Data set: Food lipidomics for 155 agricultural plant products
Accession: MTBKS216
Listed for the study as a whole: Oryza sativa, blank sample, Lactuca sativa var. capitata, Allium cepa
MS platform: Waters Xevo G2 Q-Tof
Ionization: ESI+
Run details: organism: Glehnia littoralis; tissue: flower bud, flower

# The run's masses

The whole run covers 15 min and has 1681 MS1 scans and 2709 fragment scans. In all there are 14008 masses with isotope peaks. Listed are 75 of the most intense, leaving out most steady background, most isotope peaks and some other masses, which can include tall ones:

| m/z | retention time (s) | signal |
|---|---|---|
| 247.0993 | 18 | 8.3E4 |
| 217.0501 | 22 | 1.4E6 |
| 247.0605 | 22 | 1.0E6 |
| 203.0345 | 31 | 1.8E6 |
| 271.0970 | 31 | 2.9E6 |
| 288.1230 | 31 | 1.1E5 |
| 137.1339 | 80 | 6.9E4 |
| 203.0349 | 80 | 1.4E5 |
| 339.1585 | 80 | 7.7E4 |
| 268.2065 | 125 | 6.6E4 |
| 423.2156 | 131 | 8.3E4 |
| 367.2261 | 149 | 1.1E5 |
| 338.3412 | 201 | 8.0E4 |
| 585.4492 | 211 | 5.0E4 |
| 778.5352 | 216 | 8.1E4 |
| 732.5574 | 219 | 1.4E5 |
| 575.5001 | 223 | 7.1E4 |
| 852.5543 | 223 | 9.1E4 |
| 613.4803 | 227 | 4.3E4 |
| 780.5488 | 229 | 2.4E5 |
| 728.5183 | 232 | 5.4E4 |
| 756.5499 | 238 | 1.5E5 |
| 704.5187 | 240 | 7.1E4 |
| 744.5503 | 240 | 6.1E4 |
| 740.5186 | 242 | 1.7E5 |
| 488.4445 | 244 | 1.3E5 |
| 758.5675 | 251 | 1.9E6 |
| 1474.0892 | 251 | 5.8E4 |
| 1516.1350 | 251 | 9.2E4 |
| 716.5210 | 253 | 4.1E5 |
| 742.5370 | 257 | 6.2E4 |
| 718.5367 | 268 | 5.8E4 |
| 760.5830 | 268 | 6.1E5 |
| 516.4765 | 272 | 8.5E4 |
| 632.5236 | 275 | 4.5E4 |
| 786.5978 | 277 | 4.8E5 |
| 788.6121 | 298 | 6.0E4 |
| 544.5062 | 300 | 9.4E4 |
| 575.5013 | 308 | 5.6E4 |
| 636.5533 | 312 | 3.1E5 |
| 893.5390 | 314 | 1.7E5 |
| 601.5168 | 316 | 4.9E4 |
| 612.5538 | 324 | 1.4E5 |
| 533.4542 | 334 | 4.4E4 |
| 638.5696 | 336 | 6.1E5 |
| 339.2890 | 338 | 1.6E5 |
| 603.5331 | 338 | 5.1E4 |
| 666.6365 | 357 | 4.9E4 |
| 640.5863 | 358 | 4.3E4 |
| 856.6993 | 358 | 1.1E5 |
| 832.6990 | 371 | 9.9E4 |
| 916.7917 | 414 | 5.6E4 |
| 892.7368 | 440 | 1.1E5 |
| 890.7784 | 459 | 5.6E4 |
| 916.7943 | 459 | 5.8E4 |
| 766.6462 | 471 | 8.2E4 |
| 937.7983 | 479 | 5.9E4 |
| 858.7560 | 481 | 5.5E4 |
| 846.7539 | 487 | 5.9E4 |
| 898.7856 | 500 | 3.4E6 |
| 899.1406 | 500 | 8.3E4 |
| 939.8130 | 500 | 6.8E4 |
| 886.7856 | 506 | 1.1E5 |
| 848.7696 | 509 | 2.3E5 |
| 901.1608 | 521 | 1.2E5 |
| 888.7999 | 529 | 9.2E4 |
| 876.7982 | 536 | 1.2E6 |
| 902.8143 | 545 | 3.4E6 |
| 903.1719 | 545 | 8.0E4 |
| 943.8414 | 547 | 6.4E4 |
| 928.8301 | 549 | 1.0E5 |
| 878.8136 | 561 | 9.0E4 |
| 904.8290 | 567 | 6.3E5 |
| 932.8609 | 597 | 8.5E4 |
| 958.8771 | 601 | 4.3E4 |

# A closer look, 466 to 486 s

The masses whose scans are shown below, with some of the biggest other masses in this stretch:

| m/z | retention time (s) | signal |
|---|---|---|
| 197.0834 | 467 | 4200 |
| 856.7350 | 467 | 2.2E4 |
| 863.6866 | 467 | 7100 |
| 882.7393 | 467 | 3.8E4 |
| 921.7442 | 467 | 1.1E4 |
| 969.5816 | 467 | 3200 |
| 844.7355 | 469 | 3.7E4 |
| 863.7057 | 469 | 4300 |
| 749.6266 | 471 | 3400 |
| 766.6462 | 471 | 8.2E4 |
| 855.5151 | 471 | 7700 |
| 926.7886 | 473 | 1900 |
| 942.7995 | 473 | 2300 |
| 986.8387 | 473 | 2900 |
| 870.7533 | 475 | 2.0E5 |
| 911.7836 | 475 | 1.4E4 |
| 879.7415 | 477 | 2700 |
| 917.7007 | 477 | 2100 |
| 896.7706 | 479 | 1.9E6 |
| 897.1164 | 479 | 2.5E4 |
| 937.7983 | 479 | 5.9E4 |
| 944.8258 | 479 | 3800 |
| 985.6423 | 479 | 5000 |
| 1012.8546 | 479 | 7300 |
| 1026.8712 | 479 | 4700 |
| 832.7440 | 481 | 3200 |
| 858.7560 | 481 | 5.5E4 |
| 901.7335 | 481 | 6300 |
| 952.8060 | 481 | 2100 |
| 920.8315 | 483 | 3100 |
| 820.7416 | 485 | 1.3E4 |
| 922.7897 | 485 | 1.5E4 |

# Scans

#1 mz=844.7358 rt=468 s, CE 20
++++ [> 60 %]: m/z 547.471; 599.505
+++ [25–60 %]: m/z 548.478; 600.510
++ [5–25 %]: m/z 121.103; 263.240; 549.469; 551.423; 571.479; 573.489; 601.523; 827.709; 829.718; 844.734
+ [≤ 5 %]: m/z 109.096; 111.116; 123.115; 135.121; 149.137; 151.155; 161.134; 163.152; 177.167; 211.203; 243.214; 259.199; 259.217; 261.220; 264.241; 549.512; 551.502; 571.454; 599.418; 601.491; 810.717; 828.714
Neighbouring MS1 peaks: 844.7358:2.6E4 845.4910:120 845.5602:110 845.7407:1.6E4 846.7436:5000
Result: [M+NH4]+ of TG 50:4, C53H94O6 (rule-based lipid annotation).
Peak assignments:
121.103: C9H13+
263.240: C18H31O+
547.471: C35H63O4+
571.479: C37H63O4+
573.489: C37H65O4+
599.505: C39H67O4+
601.523: C39H69O4+
827.709: C53H95O6+ (loss of NH3)
844.734: precursor

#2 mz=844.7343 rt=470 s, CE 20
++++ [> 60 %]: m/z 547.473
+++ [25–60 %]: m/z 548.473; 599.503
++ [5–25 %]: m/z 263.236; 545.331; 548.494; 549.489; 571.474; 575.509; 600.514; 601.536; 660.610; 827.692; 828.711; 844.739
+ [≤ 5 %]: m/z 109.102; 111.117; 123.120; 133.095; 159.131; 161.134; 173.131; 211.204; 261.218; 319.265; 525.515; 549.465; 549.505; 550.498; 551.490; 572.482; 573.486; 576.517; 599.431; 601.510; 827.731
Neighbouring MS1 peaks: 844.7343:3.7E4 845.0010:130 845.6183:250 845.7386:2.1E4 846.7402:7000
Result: The ion is C53H98NO6+.
Peak assignments:
109.102: C8H13+
547.473: C35H63O4+
548.473: C34H62NO4+
548.494: C31H66NO6+
549.489: C35H65O4+
571.474: C37H63O4+
575.509: C37H67O4+
599.503: C39H67O4+
828.711: C52H94NO6+ (loss of CH4)
844.739: precursor

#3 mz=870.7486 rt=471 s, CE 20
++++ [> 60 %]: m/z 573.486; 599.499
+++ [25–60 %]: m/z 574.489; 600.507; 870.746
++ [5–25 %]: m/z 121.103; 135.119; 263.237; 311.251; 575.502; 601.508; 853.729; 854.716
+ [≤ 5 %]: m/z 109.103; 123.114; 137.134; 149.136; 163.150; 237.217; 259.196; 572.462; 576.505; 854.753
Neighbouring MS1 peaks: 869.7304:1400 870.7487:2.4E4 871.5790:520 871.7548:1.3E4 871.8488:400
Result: The ion is C55H100NO6+.
Peak assignments:
121.103: C9H13+
263.237: C18H31O+
573.486: C37H65O4+
575.502: C37H67O4+
600.507: C38H66NO4+
853.729: C55H97O6+ (loss of NH3)

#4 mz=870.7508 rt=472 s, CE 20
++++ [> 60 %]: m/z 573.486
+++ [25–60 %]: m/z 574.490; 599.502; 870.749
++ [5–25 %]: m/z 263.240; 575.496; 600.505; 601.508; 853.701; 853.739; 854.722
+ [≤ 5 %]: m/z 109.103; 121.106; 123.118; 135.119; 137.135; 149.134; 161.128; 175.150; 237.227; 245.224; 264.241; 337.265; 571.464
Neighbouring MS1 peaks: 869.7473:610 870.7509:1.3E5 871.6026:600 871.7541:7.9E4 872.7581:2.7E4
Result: The ion is C55H100NO6+.
Peak assignments:
263.240: C18H31O+
573.486: C37H65O4+
599.502: C39H67O4+
853.739: C55H97O6+ (loss of NH3)
854.722: C54H96NO6+ (loss of CH4)
870.749: precursor

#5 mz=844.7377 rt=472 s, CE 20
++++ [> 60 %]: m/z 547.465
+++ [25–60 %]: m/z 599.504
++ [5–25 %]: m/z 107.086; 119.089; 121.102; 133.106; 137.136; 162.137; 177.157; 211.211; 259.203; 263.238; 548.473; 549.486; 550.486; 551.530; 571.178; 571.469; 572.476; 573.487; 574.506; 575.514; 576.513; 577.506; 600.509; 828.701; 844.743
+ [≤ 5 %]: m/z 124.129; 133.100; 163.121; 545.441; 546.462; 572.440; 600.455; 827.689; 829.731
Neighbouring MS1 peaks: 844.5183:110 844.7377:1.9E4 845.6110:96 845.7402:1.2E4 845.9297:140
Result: The ion is C53H98NO6+.
Peak assignments:
107.086: C8H11+
121.102: C9H13+
263.238: C18H31O+
548.473: C34H62NO4+
549.486: C35H65O4+
550.486: C34H64NO4+
572.476: C36H62NO4+
573.487: C37H65O4+
574.506: C33H68NO6+
599.504: C39H67O4+
844.743: precursor

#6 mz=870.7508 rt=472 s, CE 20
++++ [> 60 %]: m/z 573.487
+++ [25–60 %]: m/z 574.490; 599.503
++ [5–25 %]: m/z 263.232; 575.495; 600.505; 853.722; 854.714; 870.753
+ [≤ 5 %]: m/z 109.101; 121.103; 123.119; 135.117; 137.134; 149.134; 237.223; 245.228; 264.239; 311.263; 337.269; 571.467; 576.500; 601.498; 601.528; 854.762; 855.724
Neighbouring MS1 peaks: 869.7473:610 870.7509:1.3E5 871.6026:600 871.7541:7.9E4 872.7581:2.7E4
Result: The ion is C55H100NO6+. Likely class: Glycerolipids.
Peak assignments:
121.103: C9H13+
245.228: C18H29+
573.487: C37H65O4+
599.503: C39H67O4+
870.753: precursor

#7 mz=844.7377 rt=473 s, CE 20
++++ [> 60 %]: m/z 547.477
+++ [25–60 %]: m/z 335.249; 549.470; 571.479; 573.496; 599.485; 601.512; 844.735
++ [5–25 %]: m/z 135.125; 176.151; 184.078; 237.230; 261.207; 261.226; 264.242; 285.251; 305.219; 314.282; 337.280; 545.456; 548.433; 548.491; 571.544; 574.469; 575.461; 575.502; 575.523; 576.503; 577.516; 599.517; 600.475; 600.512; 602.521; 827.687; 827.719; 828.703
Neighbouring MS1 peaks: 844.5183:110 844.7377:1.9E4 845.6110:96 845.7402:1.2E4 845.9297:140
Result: The ion is C53H98NO6+.
Peak assignments:
184.078: C12H10NO+
261.207: C14H29O4+
545.456: C35H61O4+
547.477: C35H63O4+
548.433: C33H58NO5+
548.491: C31H66NO6+
571.479: C37H63O4+
571.544: C39H71O2+
573.496: C37H65O4+
575.523: C34H71O6+
576.503: C36H66NO4+
602.521: C38H68NO4+
827.719: C53H95O6+ (loss of NH3)
844.735: precursor

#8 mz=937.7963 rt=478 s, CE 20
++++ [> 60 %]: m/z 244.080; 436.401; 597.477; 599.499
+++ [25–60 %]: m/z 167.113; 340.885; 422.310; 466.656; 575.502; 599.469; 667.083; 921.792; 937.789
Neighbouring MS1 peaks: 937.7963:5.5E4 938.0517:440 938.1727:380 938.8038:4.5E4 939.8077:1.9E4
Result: The ion is C59H105N2O6+. Another ion of the same compound would help confirm this.
Peak assignments:
422.310: C28H40NO2+
599.469: C38H63O5+
599.499: C34H67N2O6+

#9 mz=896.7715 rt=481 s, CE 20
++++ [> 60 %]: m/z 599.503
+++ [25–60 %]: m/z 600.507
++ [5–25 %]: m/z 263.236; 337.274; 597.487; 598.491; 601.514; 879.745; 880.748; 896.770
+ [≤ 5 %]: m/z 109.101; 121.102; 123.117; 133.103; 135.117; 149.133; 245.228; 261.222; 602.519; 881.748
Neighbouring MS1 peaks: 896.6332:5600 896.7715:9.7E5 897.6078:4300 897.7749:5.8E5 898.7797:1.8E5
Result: The ion is C57H102NO6+.
Peak assignments:
337.274: C21H37O3+
597.487: C39H65O4+
599.503: C39H67O4+
879.745: C57H99O6+ (loss of NH3)
880.748: C56H98NO6+ (loss of CH4)
896.770: precursor

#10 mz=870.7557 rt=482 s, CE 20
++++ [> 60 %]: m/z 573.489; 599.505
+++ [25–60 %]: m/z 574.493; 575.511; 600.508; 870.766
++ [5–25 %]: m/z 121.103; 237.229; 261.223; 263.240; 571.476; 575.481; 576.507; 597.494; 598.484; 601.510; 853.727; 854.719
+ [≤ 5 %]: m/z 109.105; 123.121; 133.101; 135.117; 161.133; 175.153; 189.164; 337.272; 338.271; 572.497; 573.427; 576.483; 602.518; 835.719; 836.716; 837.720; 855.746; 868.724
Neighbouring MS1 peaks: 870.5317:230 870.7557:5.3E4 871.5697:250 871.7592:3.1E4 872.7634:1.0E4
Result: [M+NH4]+ of TG 52:5, C55H96O6 (rule-based lipid annotation).
Peak assignments:
121.103: C9H13+
261.223: C18H29O+
263.240: C18H31O+
571.476: C37H63O4+
573.489: C37H65O4+
575.511: C37H67O4+
576.507: C36H66NO4+
597.494: C39H65O4+
598.484: C38H64NO4+
599.505: C39H67O4+
853.727: C55H97O6+ (loss of NH3)
870.766: precursor

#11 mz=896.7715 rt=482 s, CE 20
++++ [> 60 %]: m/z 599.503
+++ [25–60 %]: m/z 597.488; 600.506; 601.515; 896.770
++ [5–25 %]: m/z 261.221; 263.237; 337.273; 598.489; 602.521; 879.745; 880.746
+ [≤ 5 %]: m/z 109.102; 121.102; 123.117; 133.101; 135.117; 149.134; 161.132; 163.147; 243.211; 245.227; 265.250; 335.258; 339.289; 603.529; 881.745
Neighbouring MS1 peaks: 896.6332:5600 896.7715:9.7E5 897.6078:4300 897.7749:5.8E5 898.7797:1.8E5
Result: The ion is C57H102NO6+.
Peak assignments:
109.102: C8H13+
121.102: C9H13+
261.221: C18H29O+
263.237: C18H31O+
337.273: C21H37O3+
597.488: C39H65O4+
598.489: C38H64NO4+
599.503: C39H67O4+
879.745: C57H99O6+ (loss of NH3)
880.746: C56H98NO6+ (loss of CH4)
896.770: precursor

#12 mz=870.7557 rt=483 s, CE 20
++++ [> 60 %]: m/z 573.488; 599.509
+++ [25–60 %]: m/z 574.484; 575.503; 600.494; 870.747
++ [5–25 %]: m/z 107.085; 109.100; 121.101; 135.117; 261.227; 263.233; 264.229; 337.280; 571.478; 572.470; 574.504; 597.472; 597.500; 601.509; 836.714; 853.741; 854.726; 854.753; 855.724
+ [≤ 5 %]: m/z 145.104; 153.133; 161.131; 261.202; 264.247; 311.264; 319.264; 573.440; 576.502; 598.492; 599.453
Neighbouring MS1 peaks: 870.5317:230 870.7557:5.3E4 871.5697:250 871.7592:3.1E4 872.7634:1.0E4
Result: The ion is C55H100NO6+.
Peak assignments:
107.085: C8H11+
121.101: C9H13+
135.117: C10H15+
571.478: C37H63O4+
572.470: C36H62NO4+
573.488: C37H65O4+
574.484: C36H64NO4+
574.504: C33H68NO6+
575.503: C37H67O4+
576.502: C36H66NO4+
599.509: C39H67O4+
836.714: C54H94NO5+
854.726: C54H96NO6+ (loss of CH4)

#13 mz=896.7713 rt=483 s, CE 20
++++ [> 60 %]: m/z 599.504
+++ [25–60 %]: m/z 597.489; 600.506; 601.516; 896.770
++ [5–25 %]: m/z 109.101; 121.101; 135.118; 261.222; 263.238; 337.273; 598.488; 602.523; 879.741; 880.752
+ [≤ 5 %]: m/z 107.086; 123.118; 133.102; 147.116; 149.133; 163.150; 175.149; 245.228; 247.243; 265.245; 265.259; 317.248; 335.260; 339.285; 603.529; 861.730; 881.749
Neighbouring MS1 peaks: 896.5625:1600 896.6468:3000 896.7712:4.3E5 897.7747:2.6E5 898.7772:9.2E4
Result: The ion is C57H102NO6+. Likely class: Glycerolipids.
Peak assignments:
109.101: C8H13+
121.101: C9H13+
135.118: C10H15+
149.133: C11H17+
261.222: C18H29O+
263.238: C18H31O+
335.260: C21H35O3+
337.273: C21H37O3+
597.489: C39H65O4+
598.488: C38H64NO4+
599.504: C39H67O4+
601.516: C39H69O4+
879.741: C57H99O6+ (loss of NH3)
880.752: C56H98NO6+ (loss of CH4)
896.770: precursor

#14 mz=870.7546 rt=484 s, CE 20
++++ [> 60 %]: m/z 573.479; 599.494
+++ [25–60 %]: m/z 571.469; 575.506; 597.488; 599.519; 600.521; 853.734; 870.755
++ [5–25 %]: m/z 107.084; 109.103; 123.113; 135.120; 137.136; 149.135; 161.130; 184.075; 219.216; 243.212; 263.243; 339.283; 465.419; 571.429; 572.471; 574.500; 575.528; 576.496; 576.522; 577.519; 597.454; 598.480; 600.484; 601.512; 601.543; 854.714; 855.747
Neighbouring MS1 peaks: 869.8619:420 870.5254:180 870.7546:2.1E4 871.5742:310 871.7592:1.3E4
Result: The ion is C55H100NO6+. Likely class: Glycerolipids.
Peak assignments:
109.103: C8H13+
184.075: C12H10NO+
243.212: C18H27+
575.506: C37H67O4+
575.528: C34H71O6+
576.522: C33H70NO6+
577.519: C37H69O4+
597.488: C39H65O4+
600.521: C35H70NO6+
601.543: C36H73O6+
853.734: C55H97O6+ (loss of NH3)
870.755: precursor

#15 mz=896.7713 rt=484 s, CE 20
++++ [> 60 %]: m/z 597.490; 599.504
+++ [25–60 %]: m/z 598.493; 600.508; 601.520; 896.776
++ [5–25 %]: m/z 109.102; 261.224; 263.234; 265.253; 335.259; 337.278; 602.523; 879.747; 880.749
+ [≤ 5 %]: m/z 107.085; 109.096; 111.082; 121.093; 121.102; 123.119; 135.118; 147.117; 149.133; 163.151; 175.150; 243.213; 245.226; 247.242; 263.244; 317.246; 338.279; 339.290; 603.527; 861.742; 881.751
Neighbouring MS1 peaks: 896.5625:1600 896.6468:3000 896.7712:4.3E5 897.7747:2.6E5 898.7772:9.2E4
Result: triacylglycerol; TG 54:6; C57H98O6; [M+NH4]+.
Peak assignments:
107.085: C8H11+
109.102: C8H13+
121.102: C9H13+
135.118: C10H15+
149.133: C11H17+
247.242: C18H31+
261.224: C18H29O+
265.253: C18H33O+
335.259: C21H35O3+
597.490: C39H65O4+
599.504: C39H67O4+
601.520: C39H69O4+
879.747: C57H99O6+ (loss of NH3)
880.749: C56H98NO6+ (loss of CH4)
896.776: precursor

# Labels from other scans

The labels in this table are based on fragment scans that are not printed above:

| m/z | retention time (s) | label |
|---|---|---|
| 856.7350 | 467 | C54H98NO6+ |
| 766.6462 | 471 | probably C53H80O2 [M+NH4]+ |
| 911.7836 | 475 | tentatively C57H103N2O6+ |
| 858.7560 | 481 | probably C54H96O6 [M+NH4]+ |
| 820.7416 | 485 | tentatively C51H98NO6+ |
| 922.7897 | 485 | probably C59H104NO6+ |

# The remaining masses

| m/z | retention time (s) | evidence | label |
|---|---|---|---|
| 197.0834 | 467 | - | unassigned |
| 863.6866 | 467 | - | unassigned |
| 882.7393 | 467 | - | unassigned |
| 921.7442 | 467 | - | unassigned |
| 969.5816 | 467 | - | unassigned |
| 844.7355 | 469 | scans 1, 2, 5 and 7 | TG 50:4, C53H94O6 [M+NH4]+ |
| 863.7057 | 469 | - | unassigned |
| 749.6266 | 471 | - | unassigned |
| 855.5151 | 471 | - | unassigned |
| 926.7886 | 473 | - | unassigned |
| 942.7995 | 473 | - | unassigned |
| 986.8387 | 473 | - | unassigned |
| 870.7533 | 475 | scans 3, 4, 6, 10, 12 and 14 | TG 52:5, C55H96O6 [M+NH4]+ |
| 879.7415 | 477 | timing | probably [M+H]+ of the molecule that gives 896.7706 (TG 54:6) |
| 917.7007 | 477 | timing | probably [M+K]+ of the molecule that gives 896.7706 (TG 54:6) |
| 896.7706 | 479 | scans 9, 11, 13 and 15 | TG 54:6, C57H98O6 [M+NH4]+ |
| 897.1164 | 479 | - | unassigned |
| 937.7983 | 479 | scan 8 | probably C59H105N2O6+ |
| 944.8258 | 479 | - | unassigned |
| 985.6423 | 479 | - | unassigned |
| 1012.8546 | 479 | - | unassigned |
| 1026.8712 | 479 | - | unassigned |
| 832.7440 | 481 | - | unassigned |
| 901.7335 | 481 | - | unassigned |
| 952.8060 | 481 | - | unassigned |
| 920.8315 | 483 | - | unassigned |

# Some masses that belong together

- At 479 s, 3 masses probably come from one molecule, TG 54:6 (C57H98O6): 896.7706 [M+NH4]+, 879.7415 [M+H]+ and 917.7007 [M+K]+.